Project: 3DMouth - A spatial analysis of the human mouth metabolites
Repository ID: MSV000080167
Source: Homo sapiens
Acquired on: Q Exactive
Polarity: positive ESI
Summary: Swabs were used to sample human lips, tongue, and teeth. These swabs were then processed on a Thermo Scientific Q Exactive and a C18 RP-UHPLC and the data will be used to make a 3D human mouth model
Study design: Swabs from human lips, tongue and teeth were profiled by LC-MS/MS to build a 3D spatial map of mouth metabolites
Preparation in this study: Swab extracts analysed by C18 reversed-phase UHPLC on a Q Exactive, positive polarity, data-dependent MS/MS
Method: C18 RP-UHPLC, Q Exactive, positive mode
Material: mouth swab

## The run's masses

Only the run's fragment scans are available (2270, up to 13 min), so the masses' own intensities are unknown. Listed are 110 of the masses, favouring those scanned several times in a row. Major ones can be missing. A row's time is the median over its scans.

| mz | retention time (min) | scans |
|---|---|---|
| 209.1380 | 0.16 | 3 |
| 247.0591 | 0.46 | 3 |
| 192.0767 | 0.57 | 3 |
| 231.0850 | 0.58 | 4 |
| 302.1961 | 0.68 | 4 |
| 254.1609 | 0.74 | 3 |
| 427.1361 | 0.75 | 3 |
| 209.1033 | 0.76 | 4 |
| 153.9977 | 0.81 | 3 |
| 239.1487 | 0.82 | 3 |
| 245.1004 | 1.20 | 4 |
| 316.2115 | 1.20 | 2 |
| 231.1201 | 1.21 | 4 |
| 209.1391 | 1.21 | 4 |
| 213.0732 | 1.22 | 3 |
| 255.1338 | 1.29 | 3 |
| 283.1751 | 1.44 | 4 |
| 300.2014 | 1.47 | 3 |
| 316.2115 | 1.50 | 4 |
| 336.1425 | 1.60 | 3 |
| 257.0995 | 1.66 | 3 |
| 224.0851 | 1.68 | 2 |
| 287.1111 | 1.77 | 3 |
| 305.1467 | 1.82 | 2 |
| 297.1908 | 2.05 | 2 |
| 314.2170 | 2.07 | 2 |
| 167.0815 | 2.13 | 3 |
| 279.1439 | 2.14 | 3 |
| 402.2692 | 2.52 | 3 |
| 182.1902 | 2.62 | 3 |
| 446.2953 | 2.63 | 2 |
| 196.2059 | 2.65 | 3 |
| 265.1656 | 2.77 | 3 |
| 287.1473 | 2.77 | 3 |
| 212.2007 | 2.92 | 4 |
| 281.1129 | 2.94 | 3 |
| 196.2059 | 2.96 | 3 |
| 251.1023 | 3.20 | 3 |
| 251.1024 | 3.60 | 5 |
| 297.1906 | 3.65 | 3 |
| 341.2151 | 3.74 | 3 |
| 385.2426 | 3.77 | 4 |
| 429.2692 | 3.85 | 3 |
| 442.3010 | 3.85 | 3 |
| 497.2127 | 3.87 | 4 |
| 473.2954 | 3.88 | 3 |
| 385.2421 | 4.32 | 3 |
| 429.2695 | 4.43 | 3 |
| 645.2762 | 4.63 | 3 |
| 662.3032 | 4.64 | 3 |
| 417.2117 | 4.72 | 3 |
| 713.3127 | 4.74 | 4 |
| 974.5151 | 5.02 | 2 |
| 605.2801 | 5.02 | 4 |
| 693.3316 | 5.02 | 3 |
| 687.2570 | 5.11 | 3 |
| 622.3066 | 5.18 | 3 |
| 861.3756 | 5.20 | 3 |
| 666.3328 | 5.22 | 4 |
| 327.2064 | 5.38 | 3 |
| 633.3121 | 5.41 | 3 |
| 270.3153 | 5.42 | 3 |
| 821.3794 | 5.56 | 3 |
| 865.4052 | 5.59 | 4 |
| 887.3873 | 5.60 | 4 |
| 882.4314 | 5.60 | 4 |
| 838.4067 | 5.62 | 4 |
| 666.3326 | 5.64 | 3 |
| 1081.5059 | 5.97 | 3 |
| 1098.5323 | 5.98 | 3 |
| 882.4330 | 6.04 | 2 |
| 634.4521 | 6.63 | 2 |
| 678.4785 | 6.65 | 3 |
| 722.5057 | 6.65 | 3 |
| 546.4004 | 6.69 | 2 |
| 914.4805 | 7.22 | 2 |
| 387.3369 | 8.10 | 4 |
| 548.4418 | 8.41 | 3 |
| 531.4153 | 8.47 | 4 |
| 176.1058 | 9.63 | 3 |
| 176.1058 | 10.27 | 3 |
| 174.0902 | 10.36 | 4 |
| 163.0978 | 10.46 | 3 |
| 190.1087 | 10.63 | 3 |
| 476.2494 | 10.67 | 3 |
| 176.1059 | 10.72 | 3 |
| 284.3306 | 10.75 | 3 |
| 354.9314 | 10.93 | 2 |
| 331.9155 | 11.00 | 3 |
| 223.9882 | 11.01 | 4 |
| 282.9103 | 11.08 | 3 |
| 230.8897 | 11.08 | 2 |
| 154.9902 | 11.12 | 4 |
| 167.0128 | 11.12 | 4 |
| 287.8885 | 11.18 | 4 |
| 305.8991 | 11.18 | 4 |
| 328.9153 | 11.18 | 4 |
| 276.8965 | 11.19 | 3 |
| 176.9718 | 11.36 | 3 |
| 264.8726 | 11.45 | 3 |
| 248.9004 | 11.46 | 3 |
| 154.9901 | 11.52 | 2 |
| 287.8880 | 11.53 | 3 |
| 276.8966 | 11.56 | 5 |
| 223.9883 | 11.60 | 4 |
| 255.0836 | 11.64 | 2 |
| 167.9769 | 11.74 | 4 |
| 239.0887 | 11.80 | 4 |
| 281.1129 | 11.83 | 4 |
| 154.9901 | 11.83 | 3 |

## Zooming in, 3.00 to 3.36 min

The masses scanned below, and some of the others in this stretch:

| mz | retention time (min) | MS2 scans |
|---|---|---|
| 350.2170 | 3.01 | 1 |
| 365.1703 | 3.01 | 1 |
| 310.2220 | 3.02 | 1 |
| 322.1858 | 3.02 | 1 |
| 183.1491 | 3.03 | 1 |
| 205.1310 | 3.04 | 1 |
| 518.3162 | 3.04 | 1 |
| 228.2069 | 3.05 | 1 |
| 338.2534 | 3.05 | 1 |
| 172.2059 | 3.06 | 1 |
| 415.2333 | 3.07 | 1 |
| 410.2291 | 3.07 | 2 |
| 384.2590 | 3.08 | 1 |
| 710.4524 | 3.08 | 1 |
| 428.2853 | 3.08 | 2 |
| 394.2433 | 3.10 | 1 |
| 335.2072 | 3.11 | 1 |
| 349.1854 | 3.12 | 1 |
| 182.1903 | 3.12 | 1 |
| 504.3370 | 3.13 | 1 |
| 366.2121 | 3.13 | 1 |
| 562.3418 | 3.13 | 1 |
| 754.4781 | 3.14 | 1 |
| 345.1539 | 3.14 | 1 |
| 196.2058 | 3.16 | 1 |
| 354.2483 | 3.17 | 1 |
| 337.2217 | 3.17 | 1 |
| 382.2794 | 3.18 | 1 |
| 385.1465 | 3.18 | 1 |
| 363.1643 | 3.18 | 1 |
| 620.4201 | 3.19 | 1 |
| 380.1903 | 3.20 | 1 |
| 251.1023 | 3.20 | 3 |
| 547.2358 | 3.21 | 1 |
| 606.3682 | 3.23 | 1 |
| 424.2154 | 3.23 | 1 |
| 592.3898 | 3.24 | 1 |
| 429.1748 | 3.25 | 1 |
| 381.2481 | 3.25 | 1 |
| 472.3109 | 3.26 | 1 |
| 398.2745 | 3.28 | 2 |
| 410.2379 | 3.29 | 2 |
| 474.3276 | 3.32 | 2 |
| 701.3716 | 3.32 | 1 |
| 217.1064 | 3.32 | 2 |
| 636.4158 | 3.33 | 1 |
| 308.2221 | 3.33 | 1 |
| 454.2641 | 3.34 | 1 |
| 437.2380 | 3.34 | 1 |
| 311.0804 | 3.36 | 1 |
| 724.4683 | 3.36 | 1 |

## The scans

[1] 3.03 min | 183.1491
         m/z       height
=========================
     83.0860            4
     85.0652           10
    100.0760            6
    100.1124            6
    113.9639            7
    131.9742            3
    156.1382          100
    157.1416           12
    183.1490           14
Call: Ion C10H19N2O+, likely [M+H]+ of C10H18N2O; structure open. Confidence 0.97.

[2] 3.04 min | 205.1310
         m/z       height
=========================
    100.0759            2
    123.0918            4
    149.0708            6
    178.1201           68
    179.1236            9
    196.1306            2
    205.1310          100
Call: Elutes with scan 1, and together they fit one molecule, C10H18N2O, as [M+H]+ there and [M+Na]+ here. The ion is then C10H18N2NaO+.

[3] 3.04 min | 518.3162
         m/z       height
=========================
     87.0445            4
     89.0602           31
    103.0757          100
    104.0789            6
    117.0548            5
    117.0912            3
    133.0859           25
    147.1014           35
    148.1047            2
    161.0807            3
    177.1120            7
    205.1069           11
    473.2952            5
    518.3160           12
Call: Ion C22H48NO12+, likely [M+NH4]+ of C22H44O12; structure open. Confidence 0.95. Likely class: Carboxylic acids and derivatives.
Possible structures for C22H44O12 [M+NH4]+ (probability): COCCOCCOCCOCCOCCOCCOCCOCCOCCOCCC(=O)O, p=0.22; COCCOCCOCCOCCOCCOCCOCCOCCOCCOCCOC=O (in silico), p=0.12; COCCOCCOCCOCCOCCOCCOCCOCCOCCOCC(=O)OC, p=0.05; none of these, p=0.61

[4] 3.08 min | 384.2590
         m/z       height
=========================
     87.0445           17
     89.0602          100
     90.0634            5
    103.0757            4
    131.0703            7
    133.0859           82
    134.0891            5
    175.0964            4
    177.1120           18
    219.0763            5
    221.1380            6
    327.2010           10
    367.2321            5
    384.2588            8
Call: Ion C17H38NO8+, likely [M+NH4]+ of C17H34O8; structure open. Confidence 0.92. Likely class: Organooxygen compounds.
Possible structures for C17H34O8 [M+NH4]+ (probability): C=C(C)OCCOCCOCCOCCOCCOCCOCCO, p=0.20; CC1(C)OCCOCCOCCOCCOCCOCCOCCO1 (in silico), p=0.15; none of these, p=0.65

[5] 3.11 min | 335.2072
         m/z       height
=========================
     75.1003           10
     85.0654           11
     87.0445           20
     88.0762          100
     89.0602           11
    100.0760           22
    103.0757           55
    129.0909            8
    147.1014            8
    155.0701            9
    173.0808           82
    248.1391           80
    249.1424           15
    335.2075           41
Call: Ion C17H27N4O3+, likely [M+H]+ of C17H26N4O3; structure open. Confidence 0.91. Likely class: Benzene and substituted derivatives.

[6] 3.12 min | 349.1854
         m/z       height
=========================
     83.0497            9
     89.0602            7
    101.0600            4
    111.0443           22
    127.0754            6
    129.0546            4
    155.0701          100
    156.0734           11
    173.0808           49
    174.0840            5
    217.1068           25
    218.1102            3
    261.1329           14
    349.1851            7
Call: Ion C16H29O8+, likely [M+H]+ of C16H28O8; structure open. Confidence 0.91.

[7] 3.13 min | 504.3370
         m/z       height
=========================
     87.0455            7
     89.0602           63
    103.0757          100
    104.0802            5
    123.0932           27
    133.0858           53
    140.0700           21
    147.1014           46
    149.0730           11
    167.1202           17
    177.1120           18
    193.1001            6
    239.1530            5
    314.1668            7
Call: Composition C22H50NO11+; not identified further. Confidence 0.97. Likely class: Organooxygen compounds.

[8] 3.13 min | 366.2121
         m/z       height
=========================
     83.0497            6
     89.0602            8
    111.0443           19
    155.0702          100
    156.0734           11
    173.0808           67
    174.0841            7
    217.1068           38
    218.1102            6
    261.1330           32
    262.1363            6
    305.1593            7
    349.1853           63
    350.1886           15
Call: Elutes with scan 6, and together they fit one molecule, C16H28O8, as [M+H]+ there and [M+NH4]+ here. That would make the ion C16H32NO8+.

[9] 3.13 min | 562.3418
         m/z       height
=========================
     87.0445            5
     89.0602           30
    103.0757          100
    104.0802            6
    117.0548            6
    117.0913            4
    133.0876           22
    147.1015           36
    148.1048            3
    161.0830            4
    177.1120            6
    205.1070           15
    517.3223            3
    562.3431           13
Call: Ion C24H52NO13+, likely [M+NH4]+ of C24H48O13; structure open. Confidence 0.92.
Possible structures for C24H48O13 [M+NH4]+ (probability): COCCOCCOCCOCCOCCOCCOCCOCCOCCOCCOCCC(=O)O, p=0.16; COCCOCCOCCOCCOCCOCCOCCOCCOCCOCCOCC(=O)OC, p=0.15; COCCOCCOCCOCCOCCOCCOCCOCCOCCOCCOCCOC=O (in silico), p=0.13; none of these, p=0.56

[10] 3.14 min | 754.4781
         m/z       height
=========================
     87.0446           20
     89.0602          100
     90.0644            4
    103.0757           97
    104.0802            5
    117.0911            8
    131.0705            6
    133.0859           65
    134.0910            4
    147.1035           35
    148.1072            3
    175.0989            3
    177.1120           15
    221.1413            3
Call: Composition C33H72NO17+; not identified further. Confidence 0.94. Likely class: Organooxygen compounds.

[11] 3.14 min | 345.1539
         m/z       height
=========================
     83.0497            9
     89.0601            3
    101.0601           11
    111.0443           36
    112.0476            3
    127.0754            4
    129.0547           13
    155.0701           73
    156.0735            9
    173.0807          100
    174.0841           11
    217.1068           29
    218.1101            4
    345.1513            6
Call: Composition C16H25O8+; not identified further. Confidence 0.92.

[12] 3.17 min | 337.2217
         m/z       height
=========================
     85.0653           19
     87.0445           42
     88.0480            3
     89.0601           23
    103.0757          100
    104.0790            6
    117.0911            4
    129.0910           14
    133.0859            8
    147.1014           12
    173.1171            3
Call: Ion C16H33O7+, likely [M+H]+ of C16H32O7; structure open. Confidence 0.96. Likely class: Organooxygen compounds.
Possible structures for C16H32O7 [M+H]+ (probability): C=CCOCCOCCOCCOCCOCCOCCOC, p=0.45; none of these, p=0.55

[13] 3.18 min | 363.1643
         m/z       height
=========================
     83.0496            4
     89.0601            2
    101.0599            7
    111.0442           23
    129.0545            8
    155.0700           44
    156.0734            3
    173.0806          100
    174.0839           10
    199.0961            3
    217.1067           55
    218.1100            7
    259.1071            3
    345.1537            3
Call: Tentatively O=C(O)CCCCC(=O)OCCOCCOC(=O)CCCCC(=O)O (C16H26O9, [M+H]+). Confidence 0.57.
Possible structures for C16H26O9 [M+H]+ (probability): O=C(O)CCCCC(=O)OCCOCCOC(=O)CCCCC(=O)O, p=0.57; none of these, p=0.43

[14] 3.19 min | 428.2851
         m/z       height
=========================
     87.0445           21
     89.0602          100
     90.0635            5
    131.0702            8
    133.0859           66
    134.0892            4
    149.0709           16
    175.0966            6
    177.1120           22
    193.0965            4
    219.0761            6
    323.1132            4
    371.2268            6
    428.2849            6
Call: Ion C19H42NO9+, likely [M+NH4]+ of C19H38O9; structure open. Confidence 0.93.

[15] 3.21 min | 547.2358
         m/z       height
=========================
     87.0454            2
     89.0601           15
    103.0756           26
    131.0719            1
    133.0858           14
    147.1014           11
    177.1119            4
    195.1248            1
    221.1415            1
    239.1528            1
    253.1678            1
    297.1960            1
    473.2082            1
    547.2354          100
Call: Ion C23H40NaO13+, likely [M+Na]+ of C23H40O13; structure open. Confidence 0.92. Likely class: Glycerolipids. This ion alone may not settle the call.

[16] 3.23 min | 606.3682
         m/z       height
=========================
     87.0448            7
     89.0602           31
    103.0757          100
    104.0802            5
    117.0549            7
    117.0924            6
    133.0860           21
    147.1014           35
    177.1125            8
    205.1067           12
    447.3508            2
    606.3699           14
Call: Ion C26H56NO14+, likely [M+NH4]+ of C26H52O14; structure open. Confidence 0.99.

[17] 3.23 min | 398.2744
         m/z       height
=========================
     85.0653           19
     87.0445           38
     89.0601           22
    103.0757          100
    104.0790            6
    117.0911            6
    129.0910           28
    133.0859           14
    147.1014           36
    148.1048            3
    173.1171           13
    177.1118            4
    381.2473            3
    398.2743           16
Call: Tentatively C=CCOCCOCCOCCOCCOCCOCCOCCOC (C18H36O8, [M+NH4]+). Confidence 0.69.
Possible structures for C18H36O8 [M+NH4]+ (probability): C=CCOCCOCCOCCOCCOCCOCCOCCOC, p=0.69; none of these, p=0.31

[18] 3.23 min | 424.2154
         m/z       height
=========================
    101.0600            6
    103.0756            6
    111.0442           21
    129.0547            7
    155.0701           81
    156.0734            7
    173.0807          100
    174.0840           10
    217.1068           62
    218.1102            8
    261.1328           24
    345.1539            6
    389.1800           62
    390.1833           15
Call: Ion C18H34NO10+, likely [M+NH4]+ of C18H30O10; structure open. Confidence 0.98.
Possible structures for C18H30O10 [M+NH4]+ (probability): O=C(O)CCCCC(=O)OCCOCCOCCOC(=O)CCCCC(=O)O, p=0.30; O=C(CCCCC(=O)OCCOC(=O)CCCCC(=O)OCCO)OCCO, p=0.05; O=C(O)CCCCC(=O)OCCOCCOC(=O)CCCCC(=O)OCCO (in silico), p=0.03; none of these, p=0.62

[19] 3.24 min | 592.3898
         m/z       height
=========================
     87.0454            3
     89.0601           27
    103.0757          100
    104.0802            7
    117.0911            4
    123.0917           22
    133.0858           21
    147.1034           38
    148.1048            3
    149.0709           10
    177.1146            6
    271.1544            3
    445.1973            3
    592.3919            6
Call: Composition C26H58NO13+; not identified further. Confidence 0.99. Likely class: Organooxygen compounds.

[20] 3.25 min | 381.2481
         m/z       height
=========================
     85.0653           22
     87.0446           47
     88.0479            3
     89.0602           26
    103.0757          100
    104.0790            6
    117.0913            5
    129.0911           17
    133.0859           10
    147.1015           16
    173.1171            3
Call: Appears at about the same time as scan 17, and the two masses fit one molecule, C18H36O8, as [M+NH4]+ there and [M+H]+ here. The ion is then C18H37O8+.
Possible structures for C18H36O8 [M+H]+ (probability): C=CCOCCOCCOCCOCCOCCOCCOCCOC, p=0.43; C=C(C)OCCOCCOCCOCCOCCOCCOCCOC (in silico), p=0.03; none of these, p=0.54

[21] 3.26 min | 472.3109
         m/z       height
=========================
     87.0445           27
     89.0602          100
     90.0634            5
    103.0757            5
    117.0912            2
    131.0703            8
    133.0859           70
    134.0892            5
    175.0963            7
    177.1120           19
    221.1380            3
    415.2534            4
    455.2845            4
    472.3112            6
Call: Ion C21H46NO10+, likely [M+NH4]+ of C21H42O10; structure open. Confidence 0.92. Likely class: Organooxygen compounds.
Possible structures for C21H42O10 [M+NH4]+ (probability): C=C(C)OCCOCCOCCOCCOCCOCCOCCOCCOCCO (in silico), p=0.08; CC1(C)OCCOCCOCCOCCOCCOCCOCCOCCOCCO1 (in silico), p=0.04; none of these, p=0.88

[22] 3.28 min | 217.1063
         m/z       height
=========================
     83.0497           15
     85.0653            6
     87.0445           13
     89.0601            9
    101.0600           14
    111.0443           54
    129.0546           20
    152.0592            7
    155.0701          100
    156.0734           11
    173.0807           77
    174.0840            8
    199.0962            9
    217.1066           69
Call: Composition C10H17O5+; not identified further. Possibly formed in the source. Confidence 0.99.

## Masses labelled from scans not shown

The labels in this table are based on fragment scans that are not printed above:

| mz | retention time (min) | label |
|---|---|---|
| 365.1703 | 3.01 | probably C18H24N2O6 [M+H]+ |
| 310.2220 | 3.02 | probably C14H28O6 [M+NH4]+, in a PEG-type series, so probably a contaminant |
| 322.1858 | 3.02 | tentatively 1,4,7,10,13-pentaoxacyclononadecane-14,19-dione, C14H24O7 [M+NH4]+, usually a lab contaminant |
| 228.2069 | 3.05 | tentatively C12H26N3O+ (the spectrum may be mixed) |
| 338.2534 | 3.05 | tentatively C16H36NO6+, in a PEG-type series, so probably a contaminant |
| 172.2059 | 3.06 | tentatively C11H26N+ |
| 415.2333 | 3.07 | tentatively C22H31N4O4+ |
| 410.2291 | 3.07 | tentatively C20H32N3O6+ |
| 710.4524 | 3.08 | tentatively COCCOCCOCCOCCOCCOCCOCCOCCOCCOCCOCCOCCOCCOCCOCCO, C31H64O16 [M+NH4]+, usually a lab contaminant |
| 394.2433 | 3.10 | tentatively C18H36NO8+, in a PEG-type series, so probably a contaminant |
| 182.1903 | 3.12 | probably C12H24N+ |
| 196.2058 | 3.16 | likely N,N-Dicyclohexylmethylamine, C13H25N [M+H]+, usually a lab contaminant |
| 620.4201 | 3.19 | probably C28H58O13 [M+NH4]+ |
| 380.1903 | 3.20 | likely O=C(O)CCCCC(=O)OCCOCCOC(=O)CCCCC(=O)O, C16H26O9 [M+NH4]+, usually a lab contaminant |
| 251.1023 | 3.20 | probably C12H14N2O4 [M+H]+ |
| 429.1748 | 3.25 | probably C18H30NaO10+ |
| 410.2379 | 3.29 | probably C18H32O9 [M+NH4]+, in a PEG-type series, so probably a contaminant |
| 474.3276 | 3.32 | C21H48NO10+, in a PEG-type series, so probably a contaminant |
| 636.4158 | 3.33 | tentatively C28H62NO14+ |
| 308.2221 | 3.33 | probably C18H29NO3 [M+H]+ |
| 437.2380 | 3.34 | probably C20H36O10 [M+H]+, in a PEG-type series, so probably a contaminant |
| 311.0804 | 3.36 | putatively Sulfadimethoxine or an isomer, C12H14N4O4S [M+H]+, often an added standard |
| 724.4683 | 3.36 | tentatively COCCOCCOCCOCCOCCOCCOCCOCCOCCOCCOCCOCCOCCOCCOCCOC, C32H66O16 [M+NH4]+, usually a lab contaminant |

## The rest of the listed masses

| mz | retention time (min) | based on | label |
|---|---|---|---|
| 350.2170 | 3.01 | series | likely an ethoxylated polymer, one of a series 44.026 Da apart in neutral mass |
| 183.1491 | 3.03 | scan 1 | probably C10H18N2O [M+H]+ |
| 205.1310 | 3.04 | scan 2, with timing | probably [M+Na]+ of the molecule that gives 183.1491 (C10H18N2O) |
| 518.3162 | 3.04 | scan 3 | probably C22H44O12 [M+NH4]+, in a PEG-type series, so probably a contaminant |
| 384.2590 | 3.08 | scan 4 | probably C17H34O8 [M+NH4]+, in a PEG-type series, so probably a contaminant |
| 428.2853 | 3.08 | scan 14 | probably C19H38O9 [M+NH4]+, in a PEG-type series, so probably a contaminant |
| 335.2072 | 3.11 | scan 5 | probably C17H26N4O3 [M+H]+ |
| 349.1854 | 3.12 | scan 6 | probably C16H28O8 [M+H]+, in a PEG-type series, so probably a contaminant |
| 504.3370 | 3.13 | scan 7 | C22H50NO11+ |
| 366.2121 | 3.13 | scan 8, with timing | probably [M+NH4]+ of the molecule that gives 349.1854 (C16H28O8), in a PEG-type series, so probably a contaminant |
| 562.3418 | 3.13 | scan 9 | probably C24H48O13 [M+NH4]+, in a PEG-type series, so probably a contaminant |
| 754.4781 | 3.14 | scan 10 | C33H72NO17+, in a PEG-type series, so probably a contaminant |
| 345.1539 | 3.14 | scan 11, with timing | probably [M+H-H2O]+ of the molecule that gives 380.1903 (likely O=C(O)CCCCC(=O)OCCOCCOC(=O)CCCCC(=O)O), usually a lab contaminant |
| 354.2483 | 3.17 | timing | probably [M+NH4]+ of the molecule that gives 337.2217 (C16H32O7), in a PEG-type series, so probably a contaminant |
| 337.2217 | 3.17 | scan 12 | probably C16H32O7 [M+H]+, in a PEG-type series, so probably a contaminant |
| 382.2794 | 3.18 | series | likely an ethoxylated polymer, one of a series 44.026 Da apart in neutral mass |
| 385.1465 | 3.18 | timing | probably [M+Na]+ of the molecule that gives 380.1903 (likely O=C(O)CCCCC(=O)OCCOCCOC(=O)CCCCC(=O)O), usually a lab contaminant |
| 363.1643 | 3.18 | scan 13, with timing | probably [M+H]+ of the molecule that gives 380.1903 (likely O=C(O)CCCCC(=O)OCCOCCOC(=O)CCCCC(=O)O), usually a lab contaminant |
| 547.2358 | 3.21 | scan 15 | probably C23H40O13 [M+Na]+ |
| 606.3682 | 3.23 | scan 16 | probably C26H52O14 [M+NH4]+, in a PEG-type series, so probably a contaminant |
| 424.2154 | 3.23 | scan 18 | probably C18H30O10 [M+NH4]+ |
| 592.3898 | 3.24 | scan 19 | C26H58NO13+ |
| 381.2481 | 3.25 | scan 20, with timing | probably [M+H]+ of the molecule that gives 398.2745 (tentatively C=CCOCCOCCOCCOCCOCCOCCOCCOC), usually a lab contaminant |
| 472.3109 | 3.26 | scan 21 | probably C21H42O10 [M+NH4]+, in a PEG-type series, so probably a contaminant |
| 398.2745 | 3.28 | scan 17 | tentatively C=CCOCCOCCOCCOCCOCCOCCOCCOC, C18H36O8 [M+NH4]+, usually a lab contaminant |
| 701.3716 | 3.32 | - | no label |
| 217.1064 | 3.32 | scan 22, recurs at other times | C10H17O5+ (perhaps background, or a peak's tail) |
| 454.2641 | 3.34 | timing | probably [M+NH4]+ of the molecule that gives 437.2380 (C20H36O10), in a PEG-type series, so probably a contaminant |

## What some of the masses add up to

- At 3.03 min, 2 masses probably come from one molecule, C10H18N2O: 183.1491 [M+H]+ and 205.1310 [M+Na]+.
- At 3.12 min, 2 masses probably come from one molecule, C16H28O8, in a PEG-type series, so probably a contaminant: 349.1854 [M+H]+ and 366.2121 [M+NH4]+.
- At 3.17 min, 2 masses probably come from one molecule, C16H32O7, in a PEG-type series, so probably a contaminant: 337.2217 [M+H]+ and 354.2483 [M+NH4]+.
- At 3.20 min, 4 masses probably come from one molecule, likely O=C(O)CCCCC(=O)OCCOCCOC(=O)CCCCC(=O)O (C16H26O9), usually a lab contaminant: 380.1903 [M+NH4]+, 363.1643 [M+H]+, 385.1465 [M+Na]+ and 345.1539 [M+H-H2O]+.
- At 3.28 min, 2 masses probably come from one molecule, tentatively C=CCOCCOCCOCCOCCOCCOCCOCCOC (C18H36O8), usually a lab contaminant: 398.2745 [M+NH4]+ and 381.2481 [M+H]+.
- At 3.34 min, 2 masses probably come from one molecule, C20H36O10, in a PEG-type series, so probably a contaminant: 437.2380 [M+H]+ and 454.2641 [M+NH4]+.